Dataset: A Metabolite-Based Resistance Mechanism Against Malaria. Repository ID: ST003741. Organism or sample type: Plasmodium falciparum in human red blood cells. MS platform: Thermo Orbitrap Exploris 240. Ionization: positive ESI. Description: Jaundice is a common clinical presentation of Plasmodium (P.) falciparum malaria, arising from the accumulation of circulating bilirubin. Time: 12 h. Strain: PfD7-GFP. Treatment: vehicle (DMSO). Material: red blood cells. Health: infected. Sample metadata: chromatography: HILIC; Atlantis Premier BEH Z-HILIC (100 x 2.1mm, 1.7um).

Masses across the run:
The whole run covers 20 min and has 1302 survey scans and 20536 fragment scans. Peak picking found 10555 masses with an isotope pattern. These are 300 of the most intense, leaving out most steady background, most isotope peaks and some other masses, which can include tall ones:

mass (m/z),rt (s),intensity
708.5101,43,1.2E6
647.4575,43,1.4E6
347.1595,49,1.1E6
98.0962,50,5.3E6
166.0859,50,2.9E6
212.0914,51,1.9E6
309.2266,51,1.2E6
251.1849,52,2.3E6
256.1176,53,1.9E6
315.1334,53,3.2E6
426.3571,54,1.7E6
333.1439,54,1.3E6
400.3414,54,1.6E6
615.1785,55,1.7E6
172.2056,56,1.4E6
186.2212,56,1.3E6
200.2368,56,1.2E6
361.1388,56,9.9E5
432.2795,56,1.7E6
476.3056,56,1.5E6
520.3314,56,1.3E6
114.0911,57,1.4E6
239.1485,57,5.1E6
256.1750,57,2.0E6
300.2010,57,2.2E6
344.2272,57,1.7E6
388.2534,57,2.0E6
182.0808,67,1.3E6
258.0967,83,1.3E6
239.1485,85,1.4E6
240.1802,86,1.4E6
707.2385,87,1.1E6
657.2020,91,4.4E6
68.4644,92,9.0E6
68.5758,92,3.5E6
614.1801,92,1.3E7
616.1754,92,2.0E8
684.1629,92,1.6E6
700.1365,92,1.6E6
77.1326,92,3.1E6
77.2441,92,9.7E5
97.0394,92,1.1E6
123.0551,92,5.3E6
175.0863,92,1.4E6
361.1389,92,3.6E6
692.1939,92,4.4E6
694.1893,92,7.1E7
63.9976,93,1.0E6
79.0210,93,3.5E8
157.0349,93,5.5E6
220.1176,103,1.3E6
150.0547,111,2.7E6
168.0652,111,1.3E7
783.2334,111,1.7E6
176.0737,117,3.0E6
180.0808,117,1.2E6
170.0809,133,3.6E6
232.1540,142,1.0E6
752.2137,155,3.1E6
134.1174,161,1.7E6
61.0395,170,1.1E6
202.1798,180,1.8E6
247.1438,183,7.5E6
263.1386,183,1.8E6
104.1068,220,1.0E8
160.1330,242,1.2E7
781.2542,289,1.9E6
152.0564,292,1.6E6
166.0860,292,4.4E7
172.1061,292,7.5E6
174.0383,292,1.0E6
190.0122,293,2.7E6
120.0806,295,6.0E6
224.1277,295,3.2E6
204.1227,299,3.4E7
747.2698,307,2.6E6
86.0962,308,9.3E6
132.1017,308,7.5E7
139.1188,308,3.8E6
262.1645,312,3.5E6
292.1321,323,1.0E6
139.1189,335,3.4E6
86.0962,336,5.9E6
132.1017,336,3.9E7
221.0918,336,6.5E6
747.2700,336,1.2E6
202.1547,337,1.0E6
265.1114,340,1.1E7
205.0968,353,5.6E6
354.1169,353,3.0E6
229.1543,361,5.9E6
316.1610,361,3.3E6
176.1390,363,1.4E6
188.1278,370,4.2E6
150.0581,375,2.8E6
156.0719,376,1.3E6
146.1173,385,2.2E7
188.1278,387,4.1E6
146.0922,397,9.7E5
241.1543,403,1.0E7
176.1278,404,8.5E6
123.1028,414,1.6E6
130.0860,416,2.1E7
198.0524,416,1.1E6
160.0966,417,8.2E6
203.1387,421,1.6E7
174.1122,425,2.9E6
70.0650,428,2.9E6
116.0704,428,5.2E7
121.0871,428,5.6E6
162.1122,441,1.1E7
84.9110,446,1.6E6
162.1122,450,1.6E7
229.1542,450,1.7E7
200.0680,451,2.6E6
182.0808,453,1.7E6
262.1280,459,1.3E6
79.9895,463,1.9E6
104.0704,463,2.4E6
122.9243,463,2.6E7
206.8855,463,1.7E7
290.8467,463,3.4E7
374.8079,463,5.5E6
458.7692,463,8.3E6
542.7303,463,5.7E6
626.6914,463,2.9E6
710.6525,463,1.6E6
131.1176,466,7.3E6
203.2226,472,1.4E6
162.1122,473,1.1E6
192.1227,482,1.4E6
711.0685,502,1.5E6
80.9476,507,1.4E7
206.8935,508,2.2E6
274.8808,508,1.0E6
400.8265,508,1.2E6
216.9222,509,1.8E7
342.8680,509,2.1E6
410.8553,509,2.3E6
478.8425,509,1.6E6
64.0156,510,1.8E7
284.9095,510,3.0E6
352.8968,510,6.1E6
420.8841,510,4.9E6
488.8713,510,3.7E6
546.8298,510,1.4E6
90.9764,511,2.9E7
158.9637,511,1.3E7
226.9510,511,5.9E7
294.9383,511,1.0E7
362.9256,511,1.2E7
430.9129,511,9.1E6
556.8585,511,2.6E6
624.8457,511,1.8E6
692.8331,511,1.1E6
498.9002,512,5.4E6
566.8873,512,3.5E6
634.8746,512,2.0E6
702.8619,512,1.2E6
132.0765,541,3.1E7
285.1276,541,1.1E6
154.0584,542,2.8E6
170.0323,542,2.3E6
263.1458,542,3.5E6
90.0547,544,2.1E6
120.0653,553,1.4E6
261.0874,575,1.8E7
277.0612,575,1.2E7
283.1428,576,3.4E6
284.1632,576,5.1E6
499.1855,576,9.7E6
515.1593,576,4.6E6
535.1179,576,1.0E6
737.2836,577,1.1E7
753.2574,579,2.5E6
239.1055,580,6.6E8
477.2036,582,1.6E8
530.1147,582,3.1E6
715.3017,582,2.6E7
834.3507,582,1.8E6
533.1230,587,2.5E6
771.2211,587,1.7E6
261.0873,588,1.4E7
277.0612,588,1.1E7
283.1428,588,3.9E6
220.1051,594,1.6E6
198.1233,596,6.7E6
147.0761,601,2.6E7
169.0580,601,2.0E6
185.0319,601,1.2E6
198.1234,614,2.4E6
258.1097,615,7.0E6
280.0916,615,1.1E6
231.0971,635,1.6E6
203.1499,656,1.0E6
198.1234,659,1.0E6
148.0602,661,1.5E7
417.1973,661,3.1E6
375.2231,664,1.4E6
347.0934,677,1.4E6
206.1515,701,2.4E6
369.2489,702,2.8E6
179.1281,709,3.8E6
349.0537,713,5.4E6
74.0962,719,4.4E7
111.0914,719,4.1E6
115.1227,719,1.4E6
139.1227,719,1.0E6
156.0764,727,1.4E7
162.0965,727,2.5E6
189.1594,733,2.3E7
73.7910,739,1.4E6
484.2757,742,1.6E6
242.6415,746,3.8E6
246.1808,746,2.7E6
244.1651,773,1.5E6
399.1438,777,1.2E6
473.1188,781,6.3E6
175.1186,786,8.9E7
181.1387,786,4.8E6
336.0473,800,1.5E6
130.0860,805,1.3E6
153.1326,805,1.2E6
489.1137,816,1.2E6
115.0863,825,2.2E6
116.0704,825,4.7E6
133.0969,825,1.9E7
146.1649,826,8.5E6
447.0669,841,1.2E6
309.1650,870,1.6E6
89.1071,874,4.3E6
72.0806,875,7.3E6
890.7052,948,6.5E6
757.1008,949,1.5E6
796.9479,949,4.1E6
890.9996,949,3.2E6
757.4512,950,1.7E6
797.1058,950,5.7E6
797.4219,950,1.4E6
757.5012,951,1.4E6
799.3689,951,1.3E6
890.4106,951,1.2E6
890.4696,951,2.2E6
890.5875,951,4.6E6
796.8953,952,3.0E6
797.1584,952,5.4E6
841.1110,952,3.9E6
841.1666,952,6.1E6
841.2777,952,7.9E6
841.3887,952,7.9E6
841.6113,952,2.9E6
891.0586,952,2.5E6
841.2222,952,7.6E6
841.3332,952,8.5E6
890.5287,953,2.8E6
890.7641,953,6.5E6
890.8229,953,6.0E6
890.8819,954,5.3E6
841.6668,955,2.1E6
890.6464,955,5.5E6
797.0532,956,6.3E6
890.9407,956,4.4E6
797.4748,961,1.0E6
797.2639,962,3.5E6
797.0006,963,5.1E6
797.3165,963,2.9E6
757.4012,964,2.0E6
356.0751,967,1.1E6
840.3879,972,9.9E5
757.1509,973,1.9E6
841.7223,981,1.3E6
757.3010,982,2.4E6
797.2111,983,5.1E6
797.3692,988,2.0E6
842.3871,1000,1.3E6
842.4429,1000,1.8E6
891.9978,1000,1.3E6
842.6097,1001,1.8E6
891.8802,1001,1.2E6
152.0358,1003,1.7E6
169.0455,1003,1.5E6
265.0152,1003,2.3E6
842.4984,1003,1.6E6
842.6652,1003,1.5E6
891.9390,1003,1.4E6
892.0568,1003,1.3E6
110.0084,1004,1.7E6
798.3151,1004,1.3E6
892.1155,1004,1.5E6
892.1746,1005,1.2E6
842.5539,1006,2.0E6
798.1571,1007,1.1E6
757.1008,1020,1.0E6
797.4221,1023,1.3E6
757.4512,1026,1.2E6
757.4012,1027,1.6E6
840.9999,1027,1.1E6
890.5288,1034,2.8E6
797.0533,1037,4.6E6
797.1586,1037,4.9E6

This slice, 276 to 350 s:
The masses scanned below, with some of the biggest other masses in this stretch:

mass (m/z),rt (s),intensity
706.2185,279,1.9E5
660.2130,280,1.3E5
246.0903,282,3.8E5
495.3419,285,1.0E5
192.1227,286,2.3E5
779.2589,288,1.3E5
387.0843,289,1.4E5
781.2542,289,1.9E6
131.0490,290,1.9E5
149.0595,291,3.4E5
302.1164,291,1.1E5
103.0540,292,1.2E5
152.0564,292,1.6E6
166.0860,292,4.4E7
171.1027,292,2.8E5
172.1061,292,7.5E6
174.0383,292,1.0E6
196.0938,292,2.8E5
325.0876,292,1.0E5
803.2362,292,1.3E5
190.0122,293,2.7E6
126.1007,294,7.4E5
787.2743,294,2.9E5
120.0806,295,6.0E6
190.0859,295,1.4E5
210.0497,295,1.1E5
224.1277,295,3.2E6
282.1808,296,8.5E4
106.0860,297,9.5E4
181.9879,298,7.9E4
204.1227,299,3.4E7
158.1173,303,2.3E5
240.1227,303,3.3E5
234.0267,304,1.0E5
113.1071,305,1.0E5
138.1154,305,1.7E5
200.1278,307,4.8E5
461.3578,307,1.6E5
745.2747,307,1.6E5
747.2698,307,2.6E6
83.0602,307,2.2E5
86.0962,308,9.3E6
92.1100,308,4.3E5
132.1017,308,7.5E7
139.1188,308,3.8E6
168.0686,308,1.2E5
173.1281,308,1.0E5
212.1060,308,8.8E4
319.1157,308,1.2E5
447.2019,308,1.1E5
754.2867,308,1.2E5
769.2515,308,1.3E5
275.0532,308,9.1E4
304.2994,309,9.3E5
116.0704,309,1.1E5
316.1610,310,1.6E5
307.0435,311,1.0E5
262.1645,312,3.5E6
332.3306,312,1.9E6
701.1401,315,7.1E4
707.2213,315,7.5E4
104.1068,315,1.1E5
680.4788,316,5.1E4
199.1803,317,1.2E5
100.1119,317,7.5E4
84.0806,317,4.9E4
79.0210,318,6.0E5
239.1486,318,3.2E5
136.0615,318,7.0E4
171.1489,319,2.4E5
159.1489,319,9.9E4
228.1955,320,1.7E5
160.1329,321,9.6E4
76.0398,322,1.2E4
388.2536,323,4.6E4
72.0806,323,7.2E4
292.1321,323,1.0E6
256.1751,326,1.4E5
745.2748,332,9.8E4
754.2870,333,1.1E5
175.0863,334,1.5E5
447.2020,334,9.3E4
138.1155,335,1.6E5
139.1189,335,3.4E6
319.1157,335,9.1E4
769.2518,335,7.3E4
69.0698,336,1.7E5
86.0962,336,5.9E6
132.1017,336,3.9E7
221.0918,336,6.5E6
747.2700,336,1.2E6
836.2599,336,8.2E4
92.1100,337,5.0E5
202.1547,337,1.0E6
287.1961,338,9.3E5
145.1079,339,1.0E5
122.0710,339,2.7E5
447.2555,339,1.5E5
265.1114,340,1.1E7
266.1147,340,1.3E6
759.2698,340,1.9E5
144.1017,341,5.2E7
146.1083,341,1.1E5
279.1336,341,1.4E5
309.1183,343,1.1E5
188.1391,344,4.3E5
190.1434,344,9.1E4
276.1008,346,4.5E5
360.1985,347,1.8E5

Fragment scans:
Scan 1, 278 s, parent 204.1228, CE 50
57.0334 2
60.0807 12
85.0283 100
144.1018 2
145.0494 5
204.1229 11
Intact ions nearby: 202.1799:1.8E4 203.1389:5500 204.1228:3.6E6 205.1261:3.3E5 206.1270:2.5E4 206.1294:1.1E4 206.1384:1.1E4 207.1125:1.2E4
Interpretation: [M+H]+, C9H17NO4, CC(=O)OC(CC(=O)[O-])C[N+](C)(C)C, Acetylcarnitine [level 2] Shorthand CAR 2:0. No standard was run, so an isomer is possible. Belongs to Fatty Acyls.
Annotated peaks:
  57.0334 = C3H5O+
  60.0807 = C3H10N+ protonated trimethylamine
  85.0283 = C4H5O2+ acylcarnitine marker
  144.1018 = C7H14NO2+ loss of C2H4O2
  145.0494 = C6H9O4+ loss of C3H9N
  204.1229 = C9H18NO4+ precursor

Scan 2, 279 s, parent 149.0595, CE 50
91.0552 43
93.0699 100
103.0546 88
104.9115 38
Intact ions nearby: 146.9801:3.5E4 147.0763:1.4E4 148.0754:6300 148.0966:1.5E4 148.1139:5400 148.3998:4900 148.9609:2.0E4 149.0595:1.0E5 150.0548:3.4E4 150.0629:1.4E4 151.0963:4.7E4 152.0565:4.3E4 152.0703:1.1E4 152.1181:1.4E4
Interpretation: Ion formula C9H9O2+; adduct and structure open. (p = 1.00).
Possible structures for C9H8O2 [M+H]+ (probability):
  0.20 3-Isochromanone, O=C1Cc2ccccc2CO1
  0.80 other
Annotated peaks:
  93.0699 = C7H9+ loss of C2O2
  103.0546 = C8H7+ loss of CH2O2

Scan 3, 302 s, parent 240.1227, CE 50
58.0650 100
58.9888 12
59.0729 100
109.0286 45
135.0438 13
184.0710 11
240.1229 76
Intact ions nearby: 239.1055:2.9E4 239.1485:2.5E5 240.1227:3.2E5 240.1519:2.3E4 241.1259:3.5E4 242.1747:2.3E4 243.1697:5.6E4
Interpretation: Ion formula C12H18NO4+; adduct and structure open. (p = 0.98).
Annotated peaks:
  58.0650 = C3H8N+
  109.0286 = C6H5O2+
  135.0438 = C8H7O2+
  240.1229 = C12H18NO4+ precursor

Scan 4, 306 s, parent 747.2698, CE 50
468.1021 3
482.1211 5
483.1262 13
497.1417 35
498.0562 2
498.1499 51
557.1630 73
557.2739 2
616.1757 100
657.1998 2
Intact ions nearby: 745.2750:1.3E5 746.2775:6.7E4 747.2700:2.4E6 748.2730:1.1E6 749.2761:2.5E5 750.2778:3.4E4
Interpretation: Formula only (level 4): C33H37F3N8O9, [M+H]+.

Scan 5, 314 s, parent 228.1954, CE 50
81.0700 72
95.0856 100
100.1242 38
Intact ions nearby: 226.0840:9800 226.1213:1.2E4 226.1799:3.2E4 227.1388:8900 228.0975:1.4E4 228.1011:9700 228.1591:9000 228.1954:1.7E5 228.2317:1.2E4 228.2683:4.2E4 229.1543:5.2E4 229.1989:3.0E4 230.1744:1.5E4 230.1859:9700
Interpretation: Ion formula C13H26NO2+; adduct and structure open. (p = 1.00).
Annotated peaks:
  81.0700 = C6H9+
  95.0856 = C7H11+

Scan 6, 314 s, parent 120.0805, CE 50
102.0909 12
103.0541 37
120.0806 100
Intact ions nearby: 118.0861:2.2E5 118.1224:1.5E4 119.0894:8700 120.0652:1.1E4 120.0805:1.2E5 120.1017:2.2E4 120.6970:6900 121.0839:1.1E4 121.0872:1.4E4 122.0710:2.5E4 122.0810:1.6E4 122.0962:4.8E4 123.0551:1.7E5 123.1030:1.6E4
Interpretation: Ion formula C8H10N+; adduct and structure open. May be an in-source fragment. (p = 1.00).
Annotated peaks:
  103.0541 = C8H7+ loss of NH3
  120.0806 = C8H10N+ precursor

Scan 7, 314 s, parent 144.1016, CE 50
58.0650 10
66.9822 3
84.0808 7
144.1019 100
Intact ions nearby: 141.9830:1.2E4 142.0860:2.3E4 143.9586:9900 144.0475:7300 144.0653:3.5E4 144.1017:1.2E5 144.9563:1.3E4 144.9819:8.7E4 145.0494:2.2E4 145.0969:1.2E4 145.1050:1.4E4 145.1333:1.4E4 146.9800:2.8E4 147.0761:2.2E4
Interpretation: Ion formula C7H14NO2+; adduct and structure open. (p = 0.99).
Annotated peaks:
  58.0650 = C3H8N+ loss of C4H6O2
  84.0808 = C5H10N+ loss of C2H4O2
  144.1019 = C7H14NO2+ precursor

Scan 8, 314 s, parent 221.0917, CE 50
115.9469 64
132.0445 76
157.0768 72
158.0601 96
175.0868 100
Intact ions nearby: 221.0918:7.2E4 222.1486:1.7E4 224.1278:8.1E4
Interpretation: Ion C11H13N2O3+, likely [M+H]+ of C11H12N2O3; structure open. (p = 0.84).
Possible structures for C11H12N2O3 [M+H]+ (probability):
  0.37 Oxindolylalanine, NC(CC1C(=O)Nc2ccccc21)C(=O)O
  0.16 2-hydroxy-tryptophan, NC(Cc1c(O)[nH]c2ccccc12)C(=O)O
  0.04 O=C1NCC(O)C2c3cc(O)ccc3NC12 (in silico)
  0.43 other
Annotated peaks:
  132.0445 = C8H6NO+ loss of C3H7NO2
  157.0768 = C10H9N2+ loss of CH2O2 + H2O
  158.0601 = C10H8NO+ loss of CH5NO2
  175.0868 = C10H11N2O+ loss of CH2O2

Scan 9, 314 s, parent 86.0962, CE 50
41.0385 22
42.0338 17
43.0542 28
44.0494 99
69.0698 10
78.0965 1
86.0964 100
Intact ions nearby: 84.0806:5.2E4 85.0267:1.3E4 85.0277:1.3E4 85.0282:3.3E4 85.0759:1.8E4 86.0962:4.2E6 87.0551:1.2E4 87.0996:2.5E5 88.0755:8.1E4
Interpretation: Ion formula C5H12N+; adduct and structure open. May be an in-source fragment. (p = 1.00).
Annotated peaks:
  41.0385 = C3H5+ loss of C2H7N
  42.0338 = C2H4N+ loss of C3H8
  43.0542 = C3H7+ loss of C2H5N
  44.0494 = C2H6N+ loss of C3H6
  69.0698 = C5H9+ loss of NH3
  86.0964 = C5H12N+ precursor

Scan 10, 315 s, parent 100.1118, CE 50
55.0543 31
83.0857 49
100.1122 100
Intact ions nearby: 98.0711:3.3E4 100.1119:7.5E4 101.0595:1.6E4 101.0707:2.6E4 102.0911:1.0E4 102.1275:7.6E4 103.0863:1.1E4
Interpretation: Ion formula C6H14N+; adduct and structure open. (p = 1.00).
Annotated peaks:
  55.0543 = C4H7+ loss of C2H7N
  83.0857 = C6H11+ loss of NH3
  100.1122 = C6H14N+ precursor

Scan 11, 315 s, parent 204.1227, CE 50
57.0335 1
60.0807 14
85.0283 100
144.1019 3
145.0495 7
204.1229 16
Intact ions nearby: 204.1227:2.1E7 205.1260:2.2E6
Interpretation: Ion formula C9H18NO4+; adduct and structure open. (p = 1.00). Likely class: Carboxylic acids and derivatives.
Annotated peaks:
  60.0807 = C3H10N+
  85.0283 = C4H5O2+
  145.0495 = C6H9O4+ loss of C3H9N
  204.1229 = C9H18NO4+ precursor

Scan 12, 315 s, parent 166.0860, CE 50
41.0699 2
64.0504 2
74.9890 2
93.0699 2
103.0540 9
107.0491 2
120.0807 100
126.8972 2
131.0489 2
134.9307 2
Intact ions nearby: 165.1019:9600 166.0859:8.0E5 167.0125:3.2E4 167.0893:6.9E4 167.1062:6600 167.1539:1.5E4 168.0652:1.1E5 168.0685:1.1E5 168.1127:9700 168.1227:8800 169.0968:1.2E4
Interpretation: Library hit: Phenylalanine; C9H11NO2; [M+H]+; NC(Cc1ccccc1)C(=O)O. Compound class: Carboxylic acids and derivatives.
Annotated peaks:
  93.0699 = C7H9+ loss of C2H3NO2
  103.0540 = C8H7+ loss of CH5NO2
  107.0491 = C7H7O+ loss of C2H5NO
  120.0807 = C8H10N+ loss of CH2O2
  131.0489 = C9H7O+ loss of H2O + NH3

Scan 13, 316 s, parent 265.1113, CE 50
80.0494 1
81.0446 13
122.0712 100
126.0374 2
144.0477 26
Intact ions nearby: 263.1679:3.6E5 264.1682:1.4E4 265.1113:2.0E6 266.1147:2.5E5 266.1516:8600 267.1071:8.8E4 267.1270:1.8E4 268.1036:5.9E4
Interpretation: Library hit: Thiamine; C12H17N4OS; [M]+; Cc1ncc(C[n+]2csc(CCO)c2C)c(=N)[nH]1. Regioisomers cannot be ruled out by MS2. (Organoheterocyclic compounds > Diazines).
Annotated peaks:
  80.0494 = C5H6N+
  81.0446 = C4H5N2+
  122.0712 = C6H8N3+ from *Cc1cnc(C)[nH]c1=N
  126.0374 = C6H8NS+
  144.0477 = C6H10NOS+

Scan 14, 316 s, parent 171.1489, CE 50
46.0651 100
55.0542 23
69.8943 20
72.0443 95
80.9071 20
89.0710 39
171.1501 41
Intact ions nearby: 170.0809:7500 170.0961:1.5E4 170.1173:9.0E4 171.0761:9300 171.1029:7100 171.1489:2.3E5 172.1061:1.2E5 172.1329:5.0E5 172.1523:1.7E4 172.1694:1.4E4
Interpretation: Best structure, with high confidence: 3-Cyclohexyl-1,1-dimethylurea, CN(C)C(=O)NC1CCCCC1 (C9H18N2O, [M+H]+). (p = 0.90). Likely class: Organic carbonic acids and derivatives.
Possible structures for C9H18N2O [M+H]+ (probability):
  0.90 3-Cyclohexyl-1,1-dimethylurea, CN(C)C(=O)NC1CCCCC1
  0.10 other
Annotated peaks:
  46.0651 = C2H8N+
  55.0542 = C4H7+
  72.0443 = C3H6NO+ loss of C6H13N
  89.0710 = C3H9N2O+ loss of C6H10
  171.1501 = C9H19N2O+ precursor

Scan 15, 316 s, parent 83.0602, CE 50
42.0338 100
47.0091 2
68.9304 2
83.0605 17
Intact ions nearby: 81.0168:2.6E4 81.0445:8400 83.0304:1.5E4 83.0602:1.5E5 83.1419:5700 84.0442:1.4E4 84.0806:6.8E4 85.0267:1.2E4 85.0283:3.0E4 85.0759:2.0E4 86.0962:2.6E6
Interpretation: Ion formula C4H7N2+; adduct and structure open. (p = 1.00).
Annotated peaks:
  42.0338 = C2H4N+ loss of C2H3N
  83.0605 = C4H7N2+ precursor

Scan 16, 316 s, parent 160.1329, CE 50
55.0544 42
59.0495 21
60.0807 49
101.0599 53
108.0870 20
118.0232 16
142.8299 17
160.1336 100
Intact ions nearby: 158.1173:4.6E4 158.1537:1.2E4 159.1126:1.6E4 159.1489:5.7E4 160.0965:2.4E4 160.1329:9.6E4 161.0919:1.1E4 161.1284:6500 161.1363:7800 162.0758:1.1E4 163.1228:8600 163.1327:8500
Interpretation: Ion formula C8H18NO2+; adduct and structure open. (p = 1.00).
Annotated peaks:
  55.0544 = C4H7+
  59.0495 = C3H7O+
  60.0807 = C3H10N+
  101.0599 = C5H9O2+ loss of C3H9N
  160.1336 = C8H18NO2+ precursor

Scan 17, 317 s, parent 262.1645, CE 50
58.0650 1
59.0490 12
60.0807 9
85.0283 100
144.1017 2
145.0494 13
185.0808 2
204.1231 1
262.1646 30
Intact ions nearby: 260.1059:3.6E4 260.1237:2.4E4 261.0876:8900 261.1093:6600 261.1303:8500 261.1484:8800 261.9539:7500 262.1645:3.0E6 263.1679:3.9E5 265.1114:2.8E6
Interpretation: acylcarnitine; CAR 5:0;O; C12H23NO5; [M+H]+.
Annotated peaks:
  59.0490 = C3H7O+
  60.0807 = C3H10N+
  85.0283 = C4H5O2+
  145.0494 = C6H9O4+
  262.1646 = C12H24NO5+ precursor

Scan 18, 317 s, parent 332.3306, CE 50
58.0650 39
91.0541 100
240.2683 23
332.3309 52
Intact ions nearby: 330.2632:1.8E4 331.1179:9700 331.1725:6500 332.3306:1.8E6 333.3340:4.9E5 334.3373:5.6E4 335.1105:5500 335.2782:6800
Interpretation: Benzyl-dimethyl-tetradecylammonium, CCCCCCCCCCCCCC[N+](C)(C)Cc1ccccc1 or a close isomer (C23H42N, [M]+). (p = 0.97). Likely class: Benzene and substituted derivatives.
Annotated peaks:
  58.0650 = C3H8N+
  91.0541 = C7H7+
  240.2683 = C16H34N+ loss of C7H8
  332.3309 = C23H42N+ precursor

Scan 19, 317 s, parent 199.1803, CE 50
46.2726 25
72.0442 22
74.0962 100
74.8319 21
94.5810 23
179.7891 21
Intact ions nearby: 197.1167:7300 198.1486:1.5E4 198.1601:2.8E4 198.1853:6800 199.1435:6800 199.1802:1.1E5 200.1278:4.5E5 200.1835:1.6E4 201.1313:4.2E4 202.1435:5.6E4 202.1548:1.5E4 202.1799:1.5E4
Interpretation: Ion C11H23N2O+, likely [M+H]+ of C11H22N2O; structure open. (p = 0.77).
Possible structures for C11H22N2O [M+H]+ (probability):
  0.13 3-cyclohexyl-1,1-diethylurea, CCN(CC)C(=O)NC1CCCCC1
  0.87 other
Annotated peaks:
  72.0442 = C3H6NO+
  74.0962 = C4H12N+

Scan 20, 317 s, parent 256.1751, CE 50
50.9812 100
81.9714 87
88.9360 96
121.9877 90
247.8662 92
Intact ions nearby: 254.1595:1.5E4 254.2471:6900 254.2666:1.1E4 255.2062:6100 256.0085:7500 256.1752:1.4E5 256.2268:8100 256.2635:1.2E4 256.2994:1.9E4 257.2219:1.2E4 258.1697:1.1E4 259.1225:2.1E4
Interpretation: Ion formula C10H26NO6+; adduct and structure open. This ion alone may not settle the call. Some main peaks are unassigned, so the spectrum may be mixed.

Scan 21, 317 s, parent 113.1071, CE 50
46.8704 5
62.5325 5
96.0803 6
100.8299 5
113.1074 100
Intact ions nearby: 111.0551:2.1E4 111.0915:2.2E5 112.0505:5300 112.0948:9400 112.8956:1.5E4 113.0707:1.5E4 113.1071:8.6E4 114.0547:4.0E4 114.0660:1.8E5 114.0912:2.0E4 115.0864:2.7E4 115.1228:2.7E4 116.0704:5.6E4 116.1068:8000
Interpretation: Ion formula C6H13N2+; adduct and structure open. This scan alone may not settle the call.

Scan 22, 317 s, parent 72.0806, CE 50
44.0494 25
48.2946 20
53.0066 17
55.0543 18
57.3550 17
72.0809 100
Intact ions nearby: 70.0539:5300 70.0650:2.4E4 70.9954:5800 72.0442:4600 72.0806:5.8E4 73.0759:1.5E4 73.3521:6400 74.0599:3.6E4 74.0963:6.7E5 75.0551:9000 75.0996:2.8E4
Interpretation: Ion C4H10N+, likely [M+H]+ of C4H9N; structure open.

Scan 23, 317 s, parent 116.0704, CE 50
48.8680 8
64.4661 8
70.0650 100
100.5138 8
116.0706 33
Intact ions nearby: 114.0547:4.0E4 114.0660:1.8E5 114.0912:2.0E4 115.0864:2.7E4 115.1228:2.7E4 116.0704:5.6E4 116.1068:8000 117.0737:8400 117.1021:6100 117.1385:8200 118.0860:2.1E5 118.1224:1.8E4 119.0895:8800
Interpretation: Ion C5H10NO2+, likely [M+H]+ of C5H9NO2; structure open. (p = 0.82). Likely class: Carboxylic acids and derivatives. This scan alone may not settle the call.
Possible structures for C5H9NO2 [M+H]+ (probability):
  0.33 Proline, O=C(O)C1CCCN1
  0.03 Allylglycine, C=CCC(N)C(=O)O
  0.64 other
Annotated peaks:
  70.0650 = C4H8N+ loss of CH2O2
  116.0706 = C5H10NO2+ precursor

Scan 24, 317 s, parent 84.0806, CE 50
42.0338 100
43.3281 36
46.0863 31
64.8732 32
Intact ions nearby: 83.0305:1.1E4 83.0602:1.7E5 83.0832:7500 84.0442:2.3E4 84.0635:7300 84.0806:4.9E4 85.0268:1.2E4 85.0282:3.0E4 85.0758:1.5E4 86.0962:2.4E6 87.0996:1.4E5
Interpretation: Ion formula C5H10N+; adduct and structure open. This scan alone may not settle the call. (p = 0.98).
Possible structures for C5H9N [M+H]+ (probability):
  0.06 Isovaleronitrile, CC(C)CC#N
  0.04 Pentanenitrile, CCCCC#N
  0.90 other
Annotated peaks:
  42.0338 = C2H4N+ loss of C3H6

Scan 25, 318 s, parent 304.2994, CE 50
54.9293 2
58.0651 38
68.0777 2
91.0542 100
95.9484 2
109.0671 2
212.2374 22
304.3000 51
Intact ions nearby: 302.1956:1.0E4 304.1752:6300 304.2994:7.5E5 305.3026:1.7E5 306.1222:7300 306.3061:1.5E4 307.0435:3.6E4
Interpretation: Ion formula C21H38N+; adduct and structure open. (p = 1.00). Likely class: Benzene and substituted derivatives.
Annotated peaks:
  58.0651 = C3H8N+
  91.0542 = C7H7+
  212.2374 = C14H30N+ loss of C7H8
  304.3000 = C21H38N+ precursor

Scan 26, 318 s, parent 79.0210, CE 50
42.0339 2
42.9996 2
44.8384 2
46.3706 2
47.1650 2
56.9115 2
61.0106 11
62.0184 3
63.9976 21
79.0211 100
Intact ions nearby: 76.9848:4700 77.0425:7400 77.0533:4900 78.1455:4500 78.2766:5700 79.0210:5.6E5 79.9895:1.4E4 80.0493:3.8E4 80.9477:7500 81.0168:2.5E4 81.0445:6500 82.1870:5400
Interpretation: Likely Dimethyl sulfoxide, C[S+](C)[O-] (C2H6OS, [M+H]+). (p = 0.76).
Possible structures for C2H6OS [M+H]+ (probability):
  0.76 Dimethyl sulfoxide, C[S+](C)[O-]
  0.24 other
Annotated peaks:
  61.0106 = C2H5S+ loss of H2O
  79.0211 = C2H7OS+ precursor

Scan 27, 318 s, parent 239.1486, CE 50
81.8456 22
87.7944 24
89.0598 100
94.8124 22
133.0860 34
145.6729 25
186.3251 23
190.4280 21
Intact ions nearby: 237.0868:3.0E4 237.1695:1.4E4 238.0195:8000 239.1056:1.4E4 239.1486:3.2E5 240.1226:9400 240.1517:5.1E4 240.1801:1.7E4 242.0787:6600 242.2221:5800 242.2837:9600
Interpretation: Ion formula C10H23O6+; adduct and structure open. This scan alone may not settle the call. Some main peaks are unassigned, so the spectrum may be mixed.

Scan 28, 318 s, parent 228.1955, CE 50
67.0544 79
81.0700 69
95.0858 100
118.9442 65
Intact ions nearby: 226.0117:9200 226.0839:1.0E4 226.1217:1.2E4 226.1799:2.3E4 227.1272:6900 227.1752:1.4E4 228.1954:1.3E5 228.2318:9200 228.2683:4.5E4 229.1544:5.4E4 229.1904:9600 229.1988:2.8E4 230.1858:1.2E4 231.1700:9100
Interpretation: Ion formula C13H26NO2+; adduct and structure open. (p = 1.00).
Annotated peaks:
  67.0544 = C5H7+
  81.0700 = C6H9+
  95.0858 = C7H11+

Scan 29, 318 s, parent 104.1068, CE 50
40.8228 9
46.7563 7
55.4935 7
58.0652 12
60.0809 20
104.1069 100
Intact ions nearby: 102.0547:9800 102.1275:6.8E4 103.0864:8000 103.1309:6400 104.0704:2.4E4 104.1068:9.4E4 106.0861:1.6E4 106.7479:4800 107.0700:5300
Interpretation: Best structure, with high confidence: Choline, C[N+](C)(C)CCO (C5H14NO, [M]+). (p = 0.93). Likely class: Organonitrogen compounds.
Possible structures for C5H14NO [M]+ (probability):
  0.93 Choline, C[N+](C)(C)CCO
  0.07 other
Annotated peaks:
  58.0652 = C3H8N+ dimethyliminium
  60.0809 = C3H10N+ protonated trimethylamine
  104.1069 = C5H14NO+ precursor

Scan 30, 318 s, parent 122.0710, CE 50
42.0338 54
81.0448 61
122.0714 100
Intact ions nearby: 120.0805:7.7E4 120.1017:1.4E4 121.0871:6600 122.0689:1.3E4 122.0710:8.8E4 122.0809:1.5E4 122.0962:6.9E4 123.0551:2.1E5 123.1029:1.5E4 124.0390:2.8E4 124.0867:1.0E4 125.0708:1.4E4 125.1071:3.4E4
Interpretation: Elutes with scan 13, which has this ion among its fragments, so it may be a piece broken off in the ion source. Going by this scan only: Ion formula C6H8N3+; adduct and structure open. (p = 0.99).
Annotated peaks:
  42.0338 = C2H4N+ loss of C4H4N2
  81.0448 = C4H5N2+ loss of C2H3N
  122.0714 = C6H8N3+ precursor

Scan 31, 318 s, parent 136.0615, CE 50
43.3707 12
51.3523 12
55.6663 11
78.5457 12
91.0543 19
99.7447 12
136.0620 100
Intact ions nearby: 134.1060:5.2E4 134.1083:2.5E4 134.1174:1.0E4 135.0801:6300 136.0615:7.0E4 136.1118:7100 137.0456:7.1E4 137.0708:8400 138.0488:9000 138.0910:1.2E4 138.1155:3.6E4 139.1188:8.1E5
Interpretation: Ion formula C5H6N5+; adduct and structure open. This scan alone may not settle the call.

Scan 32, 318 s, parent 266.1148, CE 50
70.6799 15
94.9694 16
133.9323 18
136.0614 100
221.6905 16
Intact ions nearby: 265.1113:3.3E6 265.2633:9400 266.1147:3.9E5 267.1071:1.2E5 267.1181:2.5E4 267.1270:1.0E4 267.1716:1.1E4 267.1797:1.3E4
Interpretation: Ion formula C12H17N4OS+; adduct and structure open. What was isolated is the M+1 isotope of that ion.

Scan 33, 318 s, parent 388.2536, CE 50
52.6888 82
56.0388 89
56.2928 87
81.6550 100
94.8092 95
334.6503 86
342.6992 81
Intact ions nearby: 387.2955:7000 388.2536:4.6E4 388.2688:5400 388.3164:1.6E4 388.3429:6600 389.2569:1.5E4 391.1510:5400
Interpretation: Best ion formula, uncertain: C16H38NO9+. This scan alone may not settle the call. Some main peaks are unassigned, so the spectrum may be mixed.

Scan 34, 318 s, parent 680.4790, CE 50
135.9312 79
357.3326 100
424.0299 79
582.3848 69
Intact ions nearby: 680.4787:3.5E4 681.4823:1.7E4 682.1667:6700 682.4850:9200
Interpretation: Best ion formula, uncertain: C42H67NO4P+. This ion alone may not settle the call. Some main peaks are unassigned, so the spectrum may be mixed.

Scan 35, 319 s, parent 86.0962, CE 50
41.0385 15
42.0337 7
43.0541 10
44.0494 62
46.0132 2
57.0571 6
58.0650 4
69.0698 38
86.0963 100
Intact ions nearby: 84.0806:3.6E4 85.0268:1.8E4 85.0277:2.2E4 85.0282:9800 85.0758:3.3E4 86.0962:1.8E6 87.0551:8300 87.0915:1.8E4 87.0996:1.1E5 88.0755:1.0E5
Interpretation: Ion formula C5H12N+; adduct and structure open. May be an in-source fragment. (p = 1.00).
Annotated peaks:
  41.0385 = C3H5+ loss of C2H7N
  42.0337 = C2H4N+ loss of C3H8
  43.0541 = C3H7+ loss of C2H5N
  44.0494 = C2H6N+ loss of C3H6
  58.0650 = C3H8N+ loss of C2H4
  69.0698 = C5H9+ loss of NH3
  86.0963 = C5H12N+ precursor

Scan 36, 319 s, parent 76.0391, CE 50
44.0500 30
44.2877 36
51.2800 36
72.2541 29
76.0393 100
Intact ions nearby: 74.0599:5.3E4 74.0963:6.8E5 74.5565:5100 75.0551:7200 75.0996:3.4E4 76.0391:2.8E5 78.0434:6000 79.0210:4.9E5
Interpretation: Ion formula C2H6NO2+; adduct and structure open. This scan alone may not settle the call.

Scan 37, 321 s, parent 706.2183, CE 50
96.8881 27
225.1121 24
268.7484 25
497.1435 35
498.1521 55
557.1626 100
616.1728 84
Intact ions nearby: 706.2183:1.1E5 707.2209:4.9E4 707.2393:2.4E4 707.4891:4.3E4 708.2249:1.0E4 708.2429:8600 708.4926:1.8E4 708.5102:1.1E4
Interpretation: Ranked ion formulas (unconfirmed): C40H37NO9P+ 0.09. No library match.

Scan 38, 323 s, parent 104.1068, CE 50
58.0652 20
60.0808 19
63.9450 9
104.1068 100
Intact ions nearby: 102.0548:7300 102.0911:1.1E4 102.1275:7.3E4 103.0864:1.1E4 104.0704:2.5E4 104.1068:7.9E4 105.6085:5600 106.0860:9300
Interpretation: Likely Choline, C[N+](C)(C)CCO (C5H14NO, [M]+). (p = 0.71). Likely class: Organonitrogen compounds.
Possible structures for C5H14NO [M]+ (probability):
  0.71 Choline, C[N+](C)(C)CCO
  0.29 other
Annotated peaks:
  58.0652 = C3H8N+ dimethyliminium
  60.0808 = C3H10N+ protonated trimethylamine
  104.1068 = C5H14NO+ precursor

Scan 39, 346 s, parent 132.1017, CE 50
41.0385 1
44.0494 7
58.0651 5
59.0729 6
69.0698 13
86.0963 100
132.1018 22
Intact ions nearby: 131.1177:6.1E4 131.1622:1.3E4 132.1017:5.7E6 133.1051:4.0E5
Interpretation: Likely Leucine, CC(C)CC(N)C(=O)O or a close isomer (C6H13NO2, [M+H]+). (p = 0.82). Likely class: Carboxylic acids and derivatives.
Annotated peaks:
  44.0494 = C2H6N+ loss of C4H8O2
  58.0651 = C3H8N+ loss of C3H6O2
  69.0698 = C5H9+ loss of CH5NO2
  86.0963 = C5H12N+ loss of CH2O2
  132.1018 = C6H14NO2+ precursor

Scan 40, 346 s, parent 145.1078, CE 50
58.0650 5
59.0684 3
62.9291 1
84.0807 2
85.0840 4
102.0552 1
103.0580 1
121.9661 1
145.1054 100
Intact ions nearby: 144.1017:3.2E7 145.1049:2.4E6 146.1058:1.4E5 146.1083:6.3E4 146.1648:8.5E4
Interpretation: Low-mass fragments fit 84.0807 C5H10N+, 58.0650 C3H8N+. Formula: undetermined. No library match.

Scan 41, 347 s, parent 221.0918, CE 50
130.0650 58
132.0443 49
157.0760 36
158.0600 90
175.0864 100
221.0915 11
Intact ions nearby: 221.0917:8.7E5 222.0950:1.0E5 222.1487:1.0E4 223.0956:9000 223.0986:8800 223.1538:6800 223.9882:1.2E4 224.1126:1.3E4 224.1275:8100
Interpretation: Tentatively Oxindolylalanine, NC(CC1C(=O)Nc2ccccc21)C(=O)O (C11H12N2O3, [M+H]+). (p = 0.64). Likely class: Indoles and derivatives.
Possible structures for C11H12N2O3 [M+H]+ (probability):
  0.64 Oxindolylalanine, NC(CC1C(=O)Nc2ccccc21)C(=O)O
  0.04 O=C(O)C1CC2c3ccccc3NOC2N1
  0.04 2-(3-amino-2-oxo-3,4-dihydro-1H-quinolin-4-yl)acetic acid, NC1C(=O)Nc2ccccc2C1CC(=O)O
  0.03 O=C(O)C1CC2(O)c3ccccc3NC2N1
  0.25 other
Annotated peaks:
  130.0650 = C9H8N+ loss of C2H5NO3
  132.0443 = C8H6NO+ loss of C3H7NO2
  157.0760 = C10H9N2+ loss of CH2O2 + H2O
  158.0600 = C10H8NO+ loss of CH5NO2
  175.0864 = C10H11N2O+ loss of CH2O2
  221.0915 = C11H13N2O3+ precursor

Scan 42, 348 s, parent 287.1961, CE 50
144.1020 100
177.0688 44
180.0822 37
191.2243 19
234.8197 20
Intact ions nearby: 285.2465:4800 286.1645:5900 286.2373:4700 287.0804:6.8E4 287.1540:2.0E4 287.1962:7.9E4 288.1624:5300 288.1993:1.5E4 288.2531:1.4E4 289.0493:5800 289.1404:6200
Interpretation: Best ion formula, uncertain: C14H27N2O4+. Some main peaks are unassigned, so the spectrum may be mixed. The spectrum may be mixed.

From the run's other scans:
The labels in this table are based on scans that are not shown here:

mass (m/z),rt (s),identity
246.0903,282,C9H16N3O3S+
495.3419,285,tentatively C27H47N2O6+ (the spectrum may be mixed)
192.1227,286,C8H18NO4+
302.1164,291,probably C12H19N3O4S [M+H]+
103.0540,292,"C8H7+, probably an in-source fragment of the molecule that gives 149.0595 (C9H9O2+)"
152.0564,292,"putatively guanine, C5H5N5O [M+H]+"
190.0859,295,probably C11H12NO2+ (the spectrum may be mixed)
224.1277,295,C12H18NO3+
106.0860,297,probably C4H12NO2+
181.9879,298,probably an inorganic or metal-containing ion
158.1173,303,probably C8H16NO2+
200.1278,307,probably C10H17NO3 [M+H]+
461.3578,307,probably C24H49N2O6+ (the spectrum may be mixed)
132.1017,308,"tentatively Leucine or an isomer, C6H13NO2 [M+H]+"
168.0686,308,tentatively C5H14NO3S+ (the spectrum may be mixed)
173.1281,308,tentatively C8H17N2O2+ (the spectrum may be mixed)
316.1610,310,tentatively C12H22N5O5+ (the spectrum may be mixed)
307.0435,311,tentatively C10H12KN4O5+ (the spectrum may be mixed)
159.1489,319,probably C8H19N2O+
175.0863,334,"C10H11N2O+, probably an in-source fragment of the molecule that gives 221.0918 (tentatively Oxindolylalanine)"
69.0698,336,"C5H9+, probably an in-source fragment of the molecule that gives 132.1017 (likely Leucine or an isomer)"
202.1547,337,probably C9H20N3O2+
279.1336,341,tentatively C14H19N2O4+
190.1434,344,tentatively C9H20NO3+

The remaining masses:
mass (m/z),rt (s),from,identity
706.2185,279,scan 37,unassigned
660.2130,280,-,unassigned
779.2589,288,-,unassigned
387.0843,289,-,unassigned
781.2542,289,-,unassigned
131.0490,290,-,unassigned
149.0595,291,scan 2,C9H9O2+
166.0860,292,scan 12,"putatively Phenylalanine, C9H11NO2 [M+H]+"
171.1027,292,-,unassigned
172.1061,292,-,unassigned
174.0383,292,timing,probably [M+Na]+ of the molecule that gives 152.0564 (putatively guanine)
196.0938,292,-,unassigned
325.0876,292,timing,probably [2M+Na]+ of the molecule that gives 152.0564 (putatively guanine)
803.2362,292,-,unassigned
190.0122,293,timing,probably [M+K]+ of the molecule that gives 152.0564 (putatively guanine)
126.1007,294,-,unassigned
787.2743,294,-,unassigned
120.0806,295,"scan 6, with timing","C8H10N+, probably an in-source fragment of the molecule that gives 166.0860 (putatively Phenylalanine)"
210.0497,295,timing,probably [M+2Na-H]+ of the molecule that gives 166.0860 (putatively Phenylalanine)
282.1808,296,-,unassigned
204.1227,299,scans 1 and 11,"putatively Acetylcarnitine, C9H17NO4 [M+H]+"
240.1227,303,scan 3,C12H18NO4+
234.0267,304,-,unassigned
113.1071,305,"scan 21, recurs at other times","probably C6H13N2+ (perhaps background, or a peak's tail)"
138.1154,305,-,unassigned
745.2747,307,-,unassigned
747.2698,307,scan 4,probably C33H37F3N8O9 [M+H]+
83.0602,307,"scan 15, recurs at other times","C4H7N2+ (perhaps background, or a peak's tail)"
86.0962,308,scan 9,C5H12N+
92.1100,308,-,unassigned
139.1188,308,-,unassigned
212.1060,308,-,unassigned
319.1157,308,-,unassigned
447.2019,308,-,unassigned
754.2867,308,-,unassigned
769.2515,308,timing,probably [M+Na]+ of the molecule that gives 747.2698 (C33H37F3N8O9)
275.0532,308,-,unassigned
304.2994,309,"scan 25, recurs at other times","C21H38N+ (perhaps background, or a peak's tail)"
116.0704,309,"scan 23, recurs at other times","probably C5H9NO2 [M+H]+ (perhaps background, or a peak's tail)"
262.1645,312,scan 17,"CAR 5:0;O, C12H23NO5 [M+H]+"
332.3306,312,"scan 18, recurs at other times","Benzyl-dimethyl-tetradecylammonium or an isomer, C23H42N [M]+, usually a lab contaminant (perhaps background, or a peak's tail)"
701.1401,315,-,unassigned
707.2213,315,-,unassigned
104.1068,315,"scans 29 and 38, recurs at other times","Choline, C5H14NO [M]+ (perhaps background, or a peak's tail)"
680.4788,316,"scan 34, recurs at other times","tentatively C42H67NO4P+ (the spectrum may be mixed) (perhaps background, or a peak's tail)"
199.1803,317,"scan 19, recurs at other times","probably C11H22N2O [M+H]+ (perhaps background, or a peak's tail)"
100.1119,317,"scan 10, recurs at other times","C6H14N+ (perhaps background, or a peak's tail)"
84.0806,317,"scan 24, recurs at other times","probably C5H10N+ (perhaps background, or a peak's tail)"
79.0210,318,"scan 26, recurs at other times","likely Dimethyl sulfoxide, C2H6OS [M+H]+, usually a lab contaminant (perhaps background, or a peak's tail)"
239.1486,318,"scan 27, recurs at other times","probably C10H23O6+ (the spectrum may be mixed) (perhaps background, or a peak's tail)"
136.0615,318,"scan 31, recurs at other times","probably C5H6N5+ (perhaps background, or a peak's tail)"
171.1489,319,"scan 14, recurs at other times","3-Cyclohexyl-1,1-dimethylurea, C9H18N2O [M+H]+ (perhaps background, or a peak's tail)"
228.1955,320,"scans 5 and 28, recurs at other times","C13H26NO2+ (perhaps background, or a peak's tail)"
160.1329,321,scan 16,C8H18NO2+
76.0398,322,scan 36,probably C2H6NO2+
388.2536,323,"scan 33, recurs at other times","tentatively C16H38NO9+ (the spectrum may be mixed) (perhaps background, or a peak's tail)"
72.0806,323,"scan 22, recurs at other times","probably C4H9N [M+H]+ (perhaps background, or a peak's tail)"
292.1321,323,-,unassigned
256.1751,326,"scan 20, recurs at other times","probably C10H26NO6+ (the spectrum may be mixed) (perhaps background, or a peak's tail)"
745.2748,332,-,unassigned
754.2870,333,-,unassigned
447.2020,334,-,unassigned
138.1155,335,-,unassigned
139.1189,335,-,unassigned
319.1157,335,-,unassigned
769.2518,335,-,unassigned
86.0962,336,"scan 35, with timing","C5H12N+, probably an in-source fragment of the molecule that gives 132.1017 (likely Leucine or an isomer)"
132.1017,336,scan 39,"likely Leucine or an isomer, C6H13NO2 [M+H]+"
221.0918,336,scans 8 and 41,"tentatively Oxindolylalanine, C11H12N2O3 [M+H]+"
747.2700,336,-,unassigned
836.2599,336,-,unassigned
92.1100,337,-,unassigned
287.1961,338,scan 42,tentatively C14H27N2O4+ (the spectrum may be mixed)
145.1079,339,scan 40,unassigned
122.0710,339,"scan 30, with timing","C6H8N3+, probably an in-source fragment of the molecule that gives 265.1114 (putatively Thiamine)"
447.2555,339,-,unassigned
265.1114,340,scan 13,"putatively Thiamine, C12H17N4OS [M]+"
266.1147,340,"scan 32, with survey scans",probably an isotope peak of 265.1114
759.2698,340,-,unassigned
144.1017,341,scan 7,C7H14NO2+
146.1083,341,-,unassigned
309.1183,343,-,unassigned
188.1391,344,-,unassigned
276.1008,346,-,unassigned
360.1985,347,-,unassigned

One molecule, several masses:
- At 292 s, 3 masses probably come from one molecule, putatively Phenylalanine (C9H11NO2): 166.0860 [M+H]+, 210.0497 [M+2Na-H]+ and 120.0806 fragment.
- At 292 s, 4 masses probably come from one molecule, putatively guanine (C5H5N5O): 152.0564 [M+H]+, 174.0383 [M+Na]+, 190.0122 [M+K]+ and 325.0876 [2M+Na]+.
- At 307 s, 2 masses probably come from one molecule, C33H37F3N8O9: 747.2698 [M+H]+ and 769.2515 [M+Na]+.
- At 336 s, 3 masses probably come from one molecule, likely Leucine or an isomer (C6H13NO2): 132.1017 [M+H]+, 69.0698 fragment and 86.0962 fragment.
- At 336 s, 2 masses probably come from one molecule, tentatively Oxindolylalanine (C11H12N2O3): 221.0918 [M+H]+ and 175.0863 fragment.
- At 340 s, 2 masses probably come from one molecule, putatively Thiamine (C12H17N4OS): 265.1114 [M]+ and 122.0710 fragment.